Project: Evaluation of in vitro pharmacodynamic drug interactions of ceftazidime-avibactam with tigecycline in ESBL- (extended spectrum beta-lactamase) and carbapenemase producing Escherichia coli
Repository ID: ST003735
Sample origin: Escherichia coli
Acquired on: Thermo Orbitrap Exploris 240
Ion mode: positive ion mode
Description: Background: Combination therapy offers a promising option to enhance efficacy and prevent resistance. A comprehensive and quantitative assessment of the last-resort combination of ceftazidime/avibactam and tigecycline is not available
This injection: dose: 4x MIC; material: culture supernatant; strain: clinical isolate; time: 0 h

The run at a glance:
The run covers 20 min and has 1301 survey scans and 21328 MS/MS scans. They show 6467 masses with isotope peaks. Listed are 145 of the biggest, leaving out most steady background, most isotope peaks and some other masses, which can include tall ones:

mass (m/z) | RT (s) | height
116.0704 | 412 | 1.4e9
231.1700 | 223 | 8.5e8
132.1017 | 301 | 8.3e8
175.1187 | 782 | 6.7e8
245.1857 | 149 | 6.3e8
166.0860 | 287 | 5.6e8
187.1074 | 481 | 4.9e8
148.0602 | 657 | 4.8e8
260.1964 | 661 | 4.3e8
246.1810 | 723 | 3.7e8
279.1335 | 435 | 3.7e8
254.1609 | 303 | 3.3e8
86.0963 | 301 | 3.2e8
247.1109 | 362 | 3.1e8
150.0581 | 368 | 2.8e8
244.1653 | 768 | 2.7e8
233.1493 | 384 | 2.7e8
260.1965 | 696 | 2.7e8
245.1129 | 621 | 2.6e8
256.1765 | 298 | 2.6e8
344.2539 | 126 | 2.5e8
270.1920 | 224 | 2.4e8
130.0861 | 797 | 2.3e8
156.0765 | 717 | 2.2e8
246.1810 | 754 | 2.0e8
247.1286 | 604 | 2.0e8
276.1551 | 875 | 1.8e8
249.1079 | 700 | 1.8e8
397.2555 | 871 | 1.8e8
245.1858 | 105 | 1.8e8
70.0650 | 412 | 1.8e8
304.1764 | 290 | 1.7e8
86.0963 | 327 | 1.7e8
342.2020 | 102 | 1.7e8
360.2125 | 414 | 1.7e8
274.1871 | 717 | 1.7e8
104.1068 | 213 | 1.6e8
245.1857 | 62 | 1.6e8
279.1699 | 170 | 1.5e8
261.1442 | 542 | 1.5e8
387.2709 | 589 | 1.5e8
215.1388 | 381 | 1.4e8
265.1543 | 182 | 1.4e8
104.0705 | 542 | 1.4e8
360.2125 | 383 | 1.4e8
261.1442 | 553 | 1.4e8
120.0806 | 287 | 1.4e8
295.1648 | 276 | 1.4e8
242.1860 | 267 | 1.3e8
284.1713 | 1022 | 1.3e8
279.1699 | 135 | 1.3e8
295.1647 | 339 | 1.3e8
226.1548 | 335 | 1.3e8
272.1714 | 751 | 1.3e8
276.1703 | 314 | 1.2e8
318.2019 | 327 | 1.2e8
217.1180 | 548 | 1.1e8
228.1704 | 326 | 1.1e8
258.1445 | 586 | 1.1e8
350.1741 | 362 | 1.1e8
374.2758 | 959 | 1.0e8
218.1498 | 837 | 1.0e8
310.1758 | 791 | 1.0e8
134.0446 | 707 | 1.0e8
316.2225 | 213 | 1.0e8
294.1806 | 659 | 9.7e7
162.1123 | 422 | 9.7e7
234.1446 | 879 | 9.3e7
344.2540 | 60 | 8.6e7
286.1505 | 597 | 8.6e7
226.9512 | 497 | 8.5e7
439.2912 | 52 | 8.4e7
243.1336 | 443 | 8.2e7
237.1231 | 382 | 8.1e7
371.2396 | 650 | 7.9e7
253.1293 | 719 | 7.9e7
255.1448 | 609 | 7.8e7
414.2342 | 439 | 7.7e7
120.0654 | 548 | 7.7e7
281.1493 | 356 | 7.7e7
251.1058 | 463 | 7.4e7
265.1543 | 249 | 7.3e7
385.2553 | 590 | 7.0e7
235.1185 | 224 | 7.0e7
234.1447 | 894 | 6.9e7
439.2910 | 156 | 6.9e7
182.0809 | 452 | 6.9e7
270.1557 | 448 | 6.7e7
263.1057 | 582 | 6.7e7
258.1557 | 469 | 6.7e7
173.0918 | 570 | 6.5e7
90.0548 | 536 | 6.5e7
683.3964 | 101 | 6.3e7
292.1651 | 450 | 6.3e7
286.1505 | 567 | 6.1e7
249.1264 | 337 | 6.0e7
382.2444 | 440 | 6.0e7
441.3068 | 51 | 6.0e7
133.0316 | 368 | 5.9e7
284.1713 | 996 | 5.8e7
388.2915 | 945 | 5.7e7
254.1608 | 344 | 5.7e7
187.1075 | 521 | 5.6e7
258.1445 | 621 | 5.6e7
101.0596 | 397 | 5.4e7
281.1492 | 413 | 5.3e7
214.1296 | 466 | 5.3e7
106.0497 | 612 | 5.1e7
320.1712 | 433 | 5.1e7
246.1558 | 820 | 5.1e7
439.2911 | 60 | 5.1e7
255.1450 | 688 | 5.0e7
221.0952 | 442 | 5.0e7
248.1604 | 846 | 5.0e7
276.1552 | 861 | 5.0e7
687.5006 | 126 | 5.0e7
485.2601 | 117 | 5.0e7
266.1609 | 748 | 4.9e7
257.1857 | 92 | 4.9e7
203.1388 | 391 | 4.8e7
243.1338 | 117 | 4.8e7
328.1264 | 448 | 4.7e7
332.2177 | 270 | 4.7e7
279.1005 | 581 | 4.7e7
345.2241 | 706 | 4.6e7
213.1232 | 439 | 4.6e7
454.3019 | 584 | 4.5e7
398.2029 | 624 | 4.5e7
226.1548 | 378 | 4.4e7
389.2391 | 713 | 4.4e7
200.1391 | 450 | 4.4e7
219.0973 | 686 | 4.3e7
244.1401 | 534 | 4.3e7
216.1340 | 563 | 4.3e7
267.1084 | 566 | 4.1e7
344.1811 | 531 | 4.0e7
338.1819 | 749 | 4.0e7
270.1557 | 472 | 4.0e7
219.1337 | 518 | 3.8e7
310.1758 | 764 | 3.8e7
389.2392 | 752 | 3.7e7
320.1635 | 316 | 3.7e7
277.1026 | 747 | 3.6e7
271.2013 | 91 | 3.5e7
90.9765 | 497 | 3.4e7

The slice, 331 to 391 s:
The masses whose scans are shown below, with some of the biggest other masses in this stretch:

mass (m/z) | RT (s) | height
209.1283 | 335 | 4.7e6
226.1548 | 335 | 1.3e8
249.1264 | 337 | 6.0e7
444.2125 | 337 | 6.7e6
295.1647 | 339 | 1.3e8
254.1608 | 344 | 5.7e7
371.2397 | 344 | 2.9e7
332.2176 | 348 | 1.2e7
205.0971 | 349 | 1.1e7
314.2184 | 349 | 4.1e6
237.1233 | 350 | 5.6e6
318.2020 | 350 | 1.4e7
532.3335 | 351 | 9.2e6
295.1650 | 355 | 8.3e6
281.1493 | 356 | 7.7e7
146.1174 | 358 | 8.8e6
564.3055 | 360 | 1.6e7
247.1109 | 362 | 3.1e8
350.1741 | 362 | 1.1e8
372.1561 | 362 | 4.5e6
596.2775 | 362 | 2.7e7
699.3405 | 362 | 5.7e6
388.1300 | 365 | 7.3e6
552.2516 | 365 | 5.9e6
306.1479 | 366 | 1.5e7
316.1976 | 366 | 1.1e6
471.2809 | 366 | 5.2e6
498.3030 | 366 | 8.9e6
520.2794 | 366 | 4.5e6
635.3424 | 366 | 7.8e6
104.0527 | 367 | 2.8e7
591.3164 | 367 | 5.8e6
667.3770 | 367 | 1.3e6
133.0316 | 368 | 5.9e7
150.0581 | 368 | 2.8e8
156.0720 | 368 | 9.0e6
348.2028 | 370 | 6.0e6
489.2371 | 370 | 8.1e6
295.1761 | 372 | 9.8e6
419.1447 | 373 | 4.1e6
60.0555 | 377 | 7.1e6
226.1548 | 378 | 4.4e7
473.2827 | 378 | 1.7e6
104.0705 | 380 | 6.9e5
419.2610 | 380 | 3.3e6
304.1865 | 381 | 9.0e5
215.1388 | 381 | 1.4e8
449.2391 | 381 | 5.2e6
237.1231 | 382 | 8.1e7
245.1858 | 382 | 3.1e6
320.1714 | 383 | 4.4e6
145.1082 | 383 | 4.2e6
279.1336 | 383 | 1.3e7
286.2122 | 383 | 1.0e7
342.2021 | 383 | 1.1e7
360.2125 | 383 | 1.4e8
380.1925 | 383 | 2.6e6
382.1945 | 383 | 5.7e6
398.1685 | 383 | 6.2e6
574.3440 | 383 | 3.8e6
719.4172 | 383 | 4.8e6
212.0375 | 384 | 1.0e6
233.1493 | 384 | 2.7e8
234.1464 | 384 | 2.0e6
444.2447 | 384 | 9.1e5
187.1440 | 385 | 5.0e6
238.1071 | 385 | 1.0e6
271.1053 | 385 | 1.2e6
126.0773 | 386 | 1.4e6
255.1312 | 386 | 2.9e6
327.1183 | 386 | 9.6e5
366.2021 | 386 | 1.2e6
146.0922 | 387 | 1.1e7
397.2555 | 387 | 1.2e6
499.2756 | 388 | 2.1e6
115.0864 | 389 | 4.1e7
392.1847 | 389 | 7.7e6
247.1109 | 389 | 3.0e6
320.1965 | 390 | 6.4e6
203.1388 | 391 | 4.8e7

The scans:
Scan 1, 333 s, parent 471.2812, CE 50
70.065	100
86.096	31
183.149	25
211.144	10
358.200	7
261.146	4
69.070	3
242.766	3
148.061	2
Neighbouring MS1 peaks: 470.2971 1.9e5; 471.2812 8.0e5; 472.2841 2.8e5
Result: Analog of diprotin A (CCC(C)C(N)C(=O)N1CCCC1C(=O)NC(C(=O)O)C(C)CC); mass difference +129.0426, +C5H7NO3. (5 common, 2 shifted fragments) So [M+H]+ of C22H38N4O7. The link is tentative.
Annotated peaks:
  69.070 C5H9+
  70.065 C4H8N+
  86.096 C5H12N+
  183.149 C10H19N2O+
  211.144 C11H19N2O2+

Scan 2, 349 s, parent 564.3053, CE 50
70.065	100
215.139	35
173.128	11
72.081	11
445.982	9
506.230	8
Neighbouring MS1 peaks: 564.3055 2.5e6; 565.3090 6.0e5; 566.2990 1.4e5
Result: By mass alone: 173.128 C8H17N2O2+, 72.081 C4H10N+, 70.065 C4H8N+. Formula: undetermined. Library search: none.

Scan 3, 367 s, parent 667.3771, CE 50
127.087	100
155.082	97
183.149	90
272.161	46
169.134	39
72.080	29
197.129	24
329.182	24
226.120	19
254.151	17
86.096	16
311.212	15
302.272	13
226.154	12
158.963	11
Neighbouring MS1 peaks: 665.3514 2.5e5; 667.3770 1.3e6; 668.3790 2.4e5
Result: Ion formula C30H51N8O9+; adduct and structure open. (p = 0.94). Class: Polypeptides.
Annotated peaks:
  72.080 C4H10N+
  86.096 C5H12N+
  127.087 C6H11N2O+
  155.082 C7H11N2O2+
  169.134 C9H17N2O+
  183.149 C10H19N2O+
  197.129 C10H17N2O2+
  226.120 C12H18O4+•
  226.154 C11H20N3O2+
  254.151 C14H22O4+•
  302.272 C20H34N2+•
  311.212 C20H27N2O+
  329.182 C14H25N4O5+

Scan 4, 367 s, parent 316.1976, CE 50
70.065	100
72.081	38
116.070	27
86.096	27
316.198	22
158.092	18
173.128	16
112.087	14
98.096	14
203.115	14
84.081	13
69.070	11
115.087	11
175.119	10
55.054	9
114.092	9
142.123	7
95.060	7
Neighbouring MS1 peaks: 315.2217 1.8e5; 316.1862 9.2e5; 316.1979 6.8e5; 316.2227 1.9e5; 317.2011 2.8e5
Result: By mass alone: 173.128 C8H17N2O2+, 158.092 C6H12N3O2+, 142.123 C8H16NO+, 116.070 C5H10NO2+, 115.087 C5H11N2O+, 114.092 C6H12NO+, 112.087 C5H10N3+, 98.096 C6H12N+, 95.060 C5H7N2+, 86.096 C5H12N+, 84.081 C5H10N+, 72.081 C4H10N+, 70.065 C4H8N+, 69.070 C5H9+, 55.054 C4H7+. Formula: undetermined. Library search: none. The spectrum may be mixed.

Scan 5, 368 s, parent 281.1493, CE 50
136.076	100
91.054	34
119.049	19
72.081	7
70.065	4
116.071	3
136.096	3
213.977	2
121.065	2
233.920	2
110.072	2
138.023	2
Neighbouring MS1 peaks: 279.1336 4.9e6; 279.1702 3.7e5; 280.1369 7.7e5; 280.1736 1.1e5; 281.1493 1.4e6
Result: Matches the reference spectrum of Tyrosyl-Valine. Formula C14H20N2O4, ion [M+H]+, structure CC(C)C(NC(=O)C(N)Cc1ccc(O)cc1)C(=O)O. Compound class: Organic acids and derivatives > Carboxylic acids and derivatives.
Annotated peaks:
  70.065 C4H8N+
  72.081 C4H10N+ valine immonium
  91.054 C7H7+ benzyl/tropylium
  116.071 C5H10NO2+ (*NC(C(=O)O)C(C)C)
  119.049 C8H7O+
  121.065 C8H9O+
  136.076 C8H10NO+ tyrosine immonium

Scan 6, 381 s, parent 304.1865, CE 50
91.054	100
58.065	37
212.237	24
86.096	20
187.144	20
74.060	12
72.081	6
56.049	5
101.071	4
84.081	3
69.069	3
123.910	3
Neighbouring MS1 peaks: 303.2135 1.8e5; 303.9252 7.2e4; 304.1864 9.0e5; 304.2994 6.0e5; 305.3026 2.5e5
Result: [M+H]+ of C13H25N3O5; a weak lead is Thr-Ile-Ala, CCC(C)C(NC(=O)C(N)C(C)O)C(=O)NC(C)C(=O)O or something close to it. A better scan would help confirm this. (p = 0.56).
Annotated peaks:
  56.049 C3H6N+
  58.065 C3H8N+
  72.081 C4H10N+
  74.060 C3H8NO+
  86.096 C5H12N+
  91.054 C7H7+
  187.144 C9H19N2O2+

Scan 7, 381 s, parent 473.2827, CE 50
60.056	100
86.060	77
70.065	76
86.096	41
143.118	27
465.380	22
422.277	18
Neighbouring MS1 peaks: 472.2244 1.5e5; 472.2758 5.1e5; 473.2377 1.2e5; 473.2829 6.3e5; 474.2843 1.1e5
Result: Best ion formula, uncertain: C22H38N6NaO4+. This ion alone may not settle the call. (p = 0.85).
Annotated peaks:
  70.065 C4H8N+
  86.060 C4H8NO+
  86.096 C5H12N+
  143.118 C7H15N2O+

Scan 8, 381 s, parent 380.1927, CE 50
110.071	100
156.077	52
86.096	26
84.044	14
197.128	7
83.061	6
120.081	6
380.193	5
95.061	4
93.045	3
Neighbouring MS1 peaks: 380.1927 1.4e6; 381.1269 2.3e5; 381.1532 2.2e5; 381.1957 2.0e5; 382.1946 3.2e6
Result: Best ion formula, uncertain: C17H26N5O5+. (p = 0.84).
Annotated peaks:
  83.061 C4H7N2+
  84.044 C4H6NO+
  86.096 C5H12N+
  110.071 C5H8N3+
  120.081 C8H10N+
  156.077 C6H10N3O2+
  197.128 C10H17N2O2+
  380.193 precursor

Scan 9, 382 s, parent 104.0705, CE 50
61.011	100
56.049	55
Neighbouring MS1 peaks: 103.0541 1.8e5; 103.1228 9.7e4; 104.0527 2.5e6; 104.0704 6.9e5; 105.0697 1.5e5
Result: Likely formula C4H9NO2 ([M+H]+, ion C4H10NO2+). Some main peaks are unassigned, so the spectrum may be mixed. The spectrum may be mixed.

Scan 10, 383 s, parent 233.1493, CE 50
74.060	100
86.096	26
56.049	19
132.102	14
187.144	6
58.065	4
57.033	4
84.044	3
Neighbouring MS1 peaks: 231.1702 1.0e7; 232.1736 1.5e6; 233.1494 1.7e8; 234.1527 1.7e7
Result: Likely formula C10H20N2O4 ([M+H]+, ion C10H21N2O4+). (p = 0.99). Class: Carboxylic acids and derivatives.
Annotated peaks:
  56.049 C3H6N+
  58.065 C3H8N+
  74.060 C3H8NO+
  86.096 C5H12N+
  132.102 C6H14NO2+
  187.144 C9H19N2O2+ loss of CH2O2

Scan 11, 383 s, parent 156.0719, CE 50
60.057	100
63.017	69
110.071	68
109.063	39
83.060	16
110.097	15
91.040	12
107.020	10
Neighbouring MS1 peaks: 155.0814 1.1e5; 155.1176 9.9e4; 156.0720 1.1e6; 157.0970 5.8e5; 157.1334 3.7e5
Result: By mass alone: 110.097 C7H12N+, 83.060 C4H7N2+. Formula: undetermined. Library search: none.

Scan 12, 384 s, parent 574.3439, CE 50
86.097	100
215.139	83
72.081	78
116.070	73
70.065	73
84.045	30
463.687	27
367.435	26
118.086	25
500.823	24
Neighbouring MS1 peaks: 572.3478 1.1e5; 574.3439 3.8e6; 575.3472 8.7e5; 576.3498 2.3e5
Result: Likely formula C26H47N5O9 ([M+H]+, ion C26H48N5O9+). A better scan would help confirm this. (p = 0.92).
Annotated peaks:
  70.065 C4H8N+
  72.081 C4H10N+
  84.045 C4H6NO+
  86.097 C5H12N+
  116.070 C5H10NO2+
  118.086 C5H12NO2+
  215.139 C10H19N2O3+

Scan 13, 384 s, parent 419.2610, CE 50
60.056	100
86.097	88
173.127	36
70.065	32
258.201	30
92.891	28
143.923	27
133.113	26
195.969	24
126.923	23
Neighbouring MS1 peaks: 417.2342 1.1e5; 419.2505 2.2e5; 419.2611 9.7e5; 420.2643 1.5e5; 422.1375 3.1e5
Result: By mass alone: 86.097 C5H12N+, 70.065 C4H8N+. Formula: undetermined. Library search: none.

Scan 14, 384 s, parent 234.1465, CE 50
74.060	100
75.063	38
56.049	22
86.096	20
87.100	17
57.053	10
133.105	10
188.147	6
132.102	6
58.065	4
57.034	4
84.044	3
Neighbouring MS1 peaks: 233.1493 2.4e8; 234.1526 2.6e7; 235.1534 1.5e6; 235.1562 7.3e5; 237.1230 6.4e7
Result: By mass alone: 132.102 C6H14NO2+, 86.096 C5H12N+, 74.060 C3H8NO+, 56.049 C3H6N+. Formula: undetermined. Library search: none. The spectrum may be mixed.

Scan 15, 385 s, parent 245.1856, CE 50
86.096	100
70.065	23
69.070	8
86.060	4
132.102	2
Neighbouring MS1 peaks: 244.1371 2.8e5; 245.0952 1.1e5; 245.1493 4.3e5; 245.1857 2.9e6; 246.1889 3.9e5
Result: [M+H]+ of C12H24N2O3; a weak lead is H-Leu-Ile-OH, CCC(C)C(NC(=O)C(N)CC(C)C)C(=O)O or something close to it. (p = 0.58). Class: Carboxylic acids and derivatives.
Annotated peaks:
  69.070 C5H9+
  70.065 C4H8N+
  86.060 C4H8NO+
  86.096 C5H12N+

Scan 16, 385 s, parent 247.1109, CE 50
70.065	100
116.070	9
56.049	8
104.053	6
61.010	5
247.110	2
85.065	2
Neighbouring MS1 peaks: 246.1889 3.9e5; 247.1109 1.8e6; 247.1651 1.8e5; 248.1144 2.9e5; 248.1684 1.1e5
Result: Likely Methionylproline, CSCCC(N)C(=O)N1CCCC1C(=O)O or a close isomer (C10H18N2O3S, [M+H]+). (p = 0.73). Class: Carboxylic acids and derivatives.
Annotated peaks:
  56.049 C3H6N+
  61.010 C2H5S+
  70.065 C4H8N+
  104.053 C4H10NS+
  116.070 C5H10NO2+
  247.110 precursor

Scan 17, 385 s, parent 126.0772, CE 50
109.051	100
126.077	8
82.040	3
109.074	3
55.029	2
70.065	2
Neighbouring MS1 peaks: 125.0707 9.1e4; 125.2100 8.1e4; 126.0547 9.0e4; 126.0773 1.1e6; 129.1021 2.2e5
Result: Likely formula C4H7N5 ([M+H]+, ion C4H8N5+). (p = 0.86). Class: Azoles.
Possible structures for C4H7N5 [M+H]+ (probability):
  4-amino-1H-imidazole-5-carboximidamide, N=C(N)c1[nH]cnc1N (45%)
  not listed (55%)
Annotated peaks:
  109.051 C4H5N4+ loss of NH3
  126.077 precursor

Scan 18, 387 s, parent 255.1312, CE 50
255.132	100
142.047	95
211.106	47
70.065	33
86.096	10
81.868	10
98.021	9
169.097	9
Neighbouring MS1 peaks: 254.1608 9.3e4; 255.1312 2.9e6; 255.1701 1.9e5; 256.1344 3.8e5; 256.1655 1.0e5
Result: Appears at about the same time as scan 10, and together they fit one molecule, C10H20N2O4, as [M+H]+ there and [M+Na]+ here. That would make the ion C10H20N2NaO4+.
Possible structures for C10H20N2O4 [M+Na]+ (probability):
  Thr-Ile, CCC(C)C(NC(=O)C(N)C(C)O)C(=O)O (15%)
  Threonylleucine, CC(C)CC(NC(=O)C(N)C(C)O)C(=O)O (7%)
  not listed (78%)
Annotated peaks:
  70.065 C4H8N+
  86.096 C5H12N+
  98.021 C2H5NNaO2+
  142.047 C4H9NNaO3+
  169.097 C8H13N2O2+
  211.106 C8H16N2NaO3+ loss of C2H4O
  255.132 precursor

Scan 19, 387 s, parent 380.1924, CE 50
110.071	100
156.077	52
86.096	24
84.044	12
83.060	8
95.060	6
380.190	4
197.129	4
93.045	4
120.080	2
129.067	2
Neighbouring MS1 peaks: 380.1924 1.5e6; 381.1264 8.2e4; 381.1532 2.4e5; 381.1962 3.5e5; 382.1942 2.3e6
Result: Best ion formula, uncertain: C17H26N5O5+. (p = 0.84).
Annotated peaks:
  83.060 C4H7N2+
  84.044 C4H6NO+
  86.096 C5H12N+
  95.060 C5H7N2+
  110.071 C5H8N3+
  156.077 C6H10N3O2+
  380.190 precursor

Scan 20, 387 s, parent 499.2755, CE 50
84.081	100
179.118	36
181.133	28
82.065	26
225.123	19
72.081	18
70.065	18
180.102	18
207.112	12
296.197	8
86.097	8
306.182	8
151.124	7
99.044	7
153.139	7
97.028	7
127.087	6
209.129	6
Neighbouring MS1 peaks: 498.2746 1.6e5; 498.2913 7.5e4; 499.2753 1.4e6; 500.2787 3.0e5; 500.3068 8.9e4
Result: By mass alone: 153.139 C9H17N2+, 99.044 C5H7O2+, 97.028 C5H5O2+, 86.097 C5H12N+, 84.081 C5H10N+, 82.065 C5H8N+, 72.081 C4H10N+, 70.065 C4H8N+. Tentative formulas, best first: C23H39N4O8+, score 0.46. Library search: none.

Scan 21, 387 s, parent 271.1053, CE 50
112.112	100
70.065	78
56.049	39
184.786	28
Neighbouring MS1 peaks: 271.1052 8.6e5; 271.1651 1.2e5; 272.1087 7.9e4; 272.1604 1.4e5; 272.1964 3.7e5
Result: Comes out with scan 10, and together they fit one molecule, C10H20N2O4, as [M+H]+ there and [M+K]+ here. So this ion is probably C10H20KN2O4+.
Annotated peaks:
  56.049 C3H6N+
  70.065 C4H8N+
  112.112 C7H14N+

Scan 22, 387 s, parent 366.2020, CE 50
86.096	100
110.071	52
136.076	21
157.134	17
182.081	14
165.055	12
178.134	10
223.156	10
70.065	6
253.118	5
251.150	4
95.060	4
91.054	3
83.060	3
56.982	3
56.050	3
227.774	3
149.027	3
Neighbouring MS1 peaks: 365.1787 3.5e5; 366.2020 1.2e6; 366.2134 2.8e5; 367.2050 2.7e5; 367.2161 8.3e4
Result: Likely formula C18H27N3O5 ([M+H]+, ion C18H28N3O5+). (p = 1.00). Class: Polypeptides.
Possible structures for C18H27N3O5 [M+H]+ (probability):
  Leu-Ala-Tyr, CC(C)CC(N)C(=O)NC(C)C(=O)NC(Cc1ccc(O)cc1)C(=O)O (16%)
  Ile-Ala-Tyr, CCC(C)C(N)C(=O)NC(C)C(=O)NC(Cc1ccc(O)cc1)C(=O)O (10%)
  not listed (74%)
Annotated peaks:
  70.065 C4H8N+
  86.096 C5H12N+
  110.071 C5H8N3+
  136.076 C8H10NO+
  157.134 C8H17N2O+
  165.055 C9H9O3+
  178.134 C10H16N3+
  182.081 C9H12NO3+
  253.118 C12H17N2O4+

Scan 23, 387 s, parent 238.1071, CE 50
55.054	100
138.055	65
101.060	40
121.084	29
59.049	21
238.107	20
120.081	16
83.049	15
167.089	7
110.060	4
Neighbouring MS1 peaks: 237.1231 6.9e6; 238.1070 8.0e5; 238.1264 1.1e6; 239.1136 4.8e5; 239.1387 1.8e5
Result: Likely formula C12H16NO4 ([M]+, ion C12H16NO4+). (p = 0.81) The spectrum may be mixed.
Possible structures for C12H16NO4 [M]+ (probability):
  Cc1ccc(C(=O)O)c[n+]1CCCCC(=O)O (in silico) (14%)
  Cc1cc(C(=O)O)cc[n+]1CCCCC(=O)O (in silico) (3%)
  not listed (83%)
Annotated peaks:
  55.054 C4H7+
  59.049 C3H7O+
  83.049 C5H7O+
  101.060 C5H9O2+
  120.081 C8H10N+
  138.055 C7H8NO2+
  238.107 precursor

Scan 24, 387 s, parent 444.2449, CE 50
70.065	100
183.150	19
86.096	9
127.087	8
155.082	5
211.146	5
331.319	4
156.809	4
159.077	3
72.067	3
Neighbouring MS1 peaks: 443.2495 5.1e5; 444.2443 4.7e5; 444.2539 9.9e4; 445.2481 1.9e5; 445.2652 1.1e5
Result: Likely formula C19H33N5O7 ([M+H]+, ion C19H34N5O7+). (p = 0.99). Class: Polypeptides.
Annotated peaks:
  70.065 C4H8N+
  86.096 C5H12N+
  127.087 C6H11N2O+
  155.082 C7H11N2O2+
  183.150 C10H19N2O+

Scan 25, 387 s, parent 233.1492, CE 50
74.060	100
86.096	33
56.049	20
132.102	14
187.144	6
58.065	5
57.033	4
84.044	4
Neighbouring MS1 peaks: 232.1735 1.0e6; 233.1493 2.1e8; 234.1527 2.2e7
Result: Likely formula C10H20N2O4 ([M+H]+, ion C10H21N2O4+). (p = 0.99). Class: Carboxylic acids and derivatives.
Annotated peaks:
  56.049 C3H6N+
  58.065 C3H8N+
  74.060 C3H8NO+
  86.096 C5H12N+
  132.102 C6H14NO2+
  187.144 C9H19N2O2+ loss of CH2O2

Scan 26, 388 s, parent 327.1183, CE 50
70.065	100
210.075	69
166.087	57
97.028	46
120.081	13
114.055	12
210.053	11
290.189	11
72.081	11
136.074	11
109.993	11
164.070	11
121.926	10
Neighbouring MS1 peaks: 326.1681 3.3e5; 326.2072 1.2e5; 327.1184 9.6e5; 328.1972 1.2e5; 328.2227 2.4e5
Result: Best ion formula, uncertain: C14H19N2O7+. (p = 0.81).
Annotated peaks:
  70.065 C4H8N+
  72.081 C4H10N+
  97.028 C5H5O2+
  114.055 C5H8NO2+
  120.081 C8H10N+
  164.070 C9H10NO2+
  166.087 C9H12NO2+
  210.053 C10H10O5+•
  210.075 C10H12NO4+

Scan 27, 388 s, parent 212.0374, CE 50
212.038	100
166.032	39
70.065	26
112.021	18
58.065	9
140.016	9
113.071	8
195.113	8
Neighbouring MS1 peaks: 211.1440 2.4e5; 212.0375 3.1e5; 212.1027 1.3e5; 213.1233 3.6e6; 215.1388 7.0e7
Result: Likely formula C9H9NO3S ([M+H]+, ion C9H10NO3S+). (p = 0.79).
Annotated peaks:
  112.021 C5H6NS+
  140.016 C6H6NOS+ loss of C3H4O2
  166.032 C8H8NOS+ loss of CH2O2
  212.038 precursor

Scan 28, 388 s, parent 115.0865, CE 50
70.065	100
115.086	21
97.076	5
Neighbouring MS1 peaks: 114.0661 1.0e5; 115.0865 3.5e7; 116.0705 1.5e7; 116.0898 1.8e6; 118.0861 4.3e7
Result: Ion formula C5H11N2O+; adduct and structure open. (p = 1.00). Class: Carboxylic acids and derivatives. May be an in-source fragment.
Annotated peaks:
  70.065 C4H8N+ loss of CH3NO
  97.076 C5H9N2+ loss of H2O
  115.086 precursor

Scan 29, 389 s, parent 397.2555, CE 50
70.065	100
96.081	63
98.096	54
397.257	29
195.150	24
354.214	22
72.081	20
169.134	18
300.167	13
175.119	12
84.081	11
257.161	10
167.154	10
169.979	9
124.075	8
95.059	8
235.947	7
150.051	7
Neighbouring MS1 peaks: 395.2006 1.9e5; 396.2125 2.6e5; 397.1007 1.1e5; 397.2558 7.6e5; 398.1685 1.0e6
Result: Best ion formula, uncertain: C18H33N6O4+. (p = 0.53).
Annotated peaks:
  70.065 C4H8N+
  72.081 C4H10N+
  84.081 C5H10N+
  96.081 C6H10N+
  98.096 C6H12N+
  124.075 C7H10NO+
  150.051 C3H8N3O4+
  167.154 C10H19N2+
  169.134 C9H17N2O+
  175.119 C6H15N4O2+
  195.150 C11H19N2O+
  257.161 C11H21N4O3+
  300.167 C12H22N5O4+ loss of C6H11N
  354.214 C16H28N5O4+ loss of C2H5N
  397.257 precursor

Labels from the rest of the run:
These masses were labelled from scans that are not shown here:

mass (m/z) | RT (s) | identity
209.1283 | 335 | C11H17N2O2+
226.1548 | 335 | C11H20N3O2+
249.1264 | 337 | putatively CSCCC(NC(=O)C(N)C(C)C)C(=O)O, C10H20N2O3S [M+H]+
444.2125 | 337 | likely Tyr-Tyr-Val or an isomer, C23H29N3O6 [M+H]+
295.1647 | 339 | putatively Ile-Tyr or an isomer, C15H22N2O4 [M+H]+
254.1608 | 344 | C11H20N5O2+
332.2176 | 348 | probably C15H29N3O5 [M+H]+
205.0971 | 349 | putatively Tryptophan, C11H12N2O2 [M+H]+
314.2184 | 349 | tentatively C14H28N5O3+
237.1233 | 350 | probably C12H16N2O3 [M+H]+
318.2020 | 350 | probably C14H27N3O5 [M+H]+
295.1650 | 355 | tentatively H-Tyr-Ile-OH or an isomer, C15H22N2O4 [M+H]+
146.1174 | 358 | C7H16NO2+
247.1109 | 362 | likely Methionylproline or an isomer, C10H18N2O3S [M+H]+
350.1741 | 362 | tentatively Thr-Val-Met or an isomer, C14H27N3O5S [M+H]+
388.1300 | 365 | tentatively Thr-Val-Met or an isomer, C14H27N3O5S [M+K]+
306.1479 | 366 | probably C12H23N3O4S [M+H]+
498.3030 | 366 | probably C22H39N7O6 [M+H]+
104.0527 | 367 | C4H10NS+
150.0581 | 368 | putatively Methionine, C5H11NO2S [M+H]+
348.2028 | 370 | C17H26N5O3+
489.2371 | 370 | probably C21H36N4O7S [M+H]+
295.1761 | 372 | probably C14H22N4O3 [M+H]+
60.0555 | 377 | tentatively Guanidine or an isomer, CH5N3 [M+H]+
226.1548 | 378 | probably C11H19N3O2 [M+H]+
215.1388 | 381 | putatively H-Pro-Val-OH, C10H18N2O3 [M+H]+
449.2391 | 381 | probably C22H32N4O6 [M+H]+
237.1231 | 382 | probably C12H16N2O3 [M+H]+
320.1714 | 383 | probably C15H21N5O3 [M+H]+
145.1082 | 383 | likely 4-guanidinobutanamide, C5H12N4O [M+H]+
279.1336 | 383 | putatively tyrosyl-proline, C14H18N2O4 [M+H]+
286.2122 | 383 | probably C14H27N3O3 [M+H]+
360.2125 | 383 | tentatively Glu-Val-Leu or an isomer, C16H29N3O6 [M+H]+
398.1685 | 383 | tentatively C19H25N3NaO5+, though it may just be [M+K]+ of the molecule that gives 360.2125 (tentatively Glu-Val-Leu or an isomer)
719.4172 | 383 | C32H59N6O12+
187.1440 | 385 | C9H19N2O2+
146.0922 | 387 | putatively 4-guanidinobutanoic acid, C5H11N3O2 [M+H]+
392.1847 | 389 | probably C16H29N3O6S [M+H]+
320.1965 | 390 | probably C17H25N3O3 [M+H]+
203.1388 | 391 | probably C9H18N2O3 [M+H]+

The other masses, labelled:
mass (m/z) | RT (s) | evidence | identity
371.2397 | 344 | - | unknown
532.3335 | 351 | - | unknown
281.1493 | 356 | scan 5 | putatively Tyrosyl-Valine, C14H20N2O4 [M+H]+
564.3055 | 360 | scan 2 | unknown
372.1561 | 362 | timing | probably [M+Na]+ of the molecule that gives 350.1741 (tentatively Thr-Val-Met or an isomer)
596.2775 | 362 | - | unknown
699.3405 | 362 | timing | probably [2M+H]+ of the molecule that gives 350.1741 (tentatively Thr-Val-Met or an isomer)
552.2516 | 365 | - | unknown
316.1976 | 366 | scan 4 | unknown
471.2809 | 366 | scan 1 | probably C22H38N4O7 [M+H]+
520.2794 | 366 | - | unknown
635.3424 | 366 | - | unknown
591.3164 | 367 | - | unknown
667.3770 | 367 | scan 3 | C30H51N8O9+
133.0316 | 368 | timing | probably [M+H-NH3]+ of the molecule that gives 150.0581 (putatively Methionine)
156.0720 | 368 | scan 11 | unknown
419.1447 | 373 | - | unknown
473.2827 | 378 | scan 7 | tentatively C22H38N6NaO4+
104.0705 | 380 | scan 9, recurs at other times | probably C4H9NO2 [M+H]+ (the spectrum may be mixed) (perhaps background, or a peak's tail)
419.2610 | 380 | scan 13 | unknown
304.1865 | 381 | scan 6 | tentatively Thr-Ile-Ala or an isomer, C13H25N3O5 [M+H]+
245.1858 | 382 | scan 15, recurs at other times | tentatively H-Leu-Ile-OH or an isomer, C12H24N2O3 [M+H]+ (perhaps background, or a peak's tail)
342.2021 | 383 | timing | probably [M+H-H2O]+ of the molecule that gives 360.2125 (tentatively Glu-Val-Leu or an isomer)
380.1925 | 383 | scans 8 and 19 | tentatively C17H26N5O5+
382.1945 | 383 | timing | probably [M+Na]+ of the molecule that gives 360.2125 (tentatively Glu-Val-Leu or an isomer)
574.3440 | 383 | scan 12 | probably C26H47N5O9 [M+H]+
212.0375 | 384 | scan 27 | probably C9H9NO3S [M+H]+
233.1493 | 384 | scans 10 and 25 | probably C10H20N2O4 [M+H]+
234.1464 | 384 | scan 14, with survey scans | probably an isotope peak of 233.1493
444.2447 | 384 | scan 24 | probably C19H33N5O7 [M+H]+
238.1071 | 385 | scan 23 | probably C12H16NO4 [M]+ (the spectrum may be mixed)
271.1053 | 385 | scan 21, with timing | probably [M+K]+ of the molecule that gives 233.1493 (C10H20N2O4)
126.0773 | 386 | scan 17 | probably C4H7N5 [M+H]+
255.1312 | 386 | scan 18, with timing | probably [M+Na]+ of the molecule that gives 233.1493 (C10H20N2O4)
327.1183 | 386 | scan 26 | tentatively C14H19N2O7+
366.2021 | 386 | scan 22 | probably C18H27N3O5 [M+H]+
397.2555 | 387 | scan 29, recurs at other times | tentatively C18H33N6O4+ (perhaps background, or a peak's tail)
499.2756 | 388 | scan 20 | unknown
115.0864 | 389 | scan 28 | C5H11N2O+
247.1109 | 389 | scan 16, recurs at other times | likely Methionylproline or an isomer, C10H18N2O3S [M+H]+ (perhaps background, or a peak's tail)

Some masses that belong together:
- At 362 s, 3 masses probably come from one molecule, tentatively Thr-Val-Met or an isomer (C14H27N3O5S): 350.1741 [M+H]+, 372.1561 [M+Na]+ and 699.3405 [2M+H]+.
- At 368 s, 2 masses probably come from one molecule, putatively Methionine (C5H11NO2S): 150.0581 [M+H]+ and 133.0316 [M+H-NH3]+.
- At 383 s, 3 masses probably come from one molecule, tentatively Glu-Val-Leu or an isomer (C16H29N3O6): 360.2125 [M+H]+, 382.1945 [M+Na]+ and 342.2021 [M+H-H2O]+.
- At 384 s, 3 masses probably come from one molecule, C10H20N2O4: 233.1493 [M+H]+, 255.1312 [M+Na]+ and 271.1053 [M+K]+.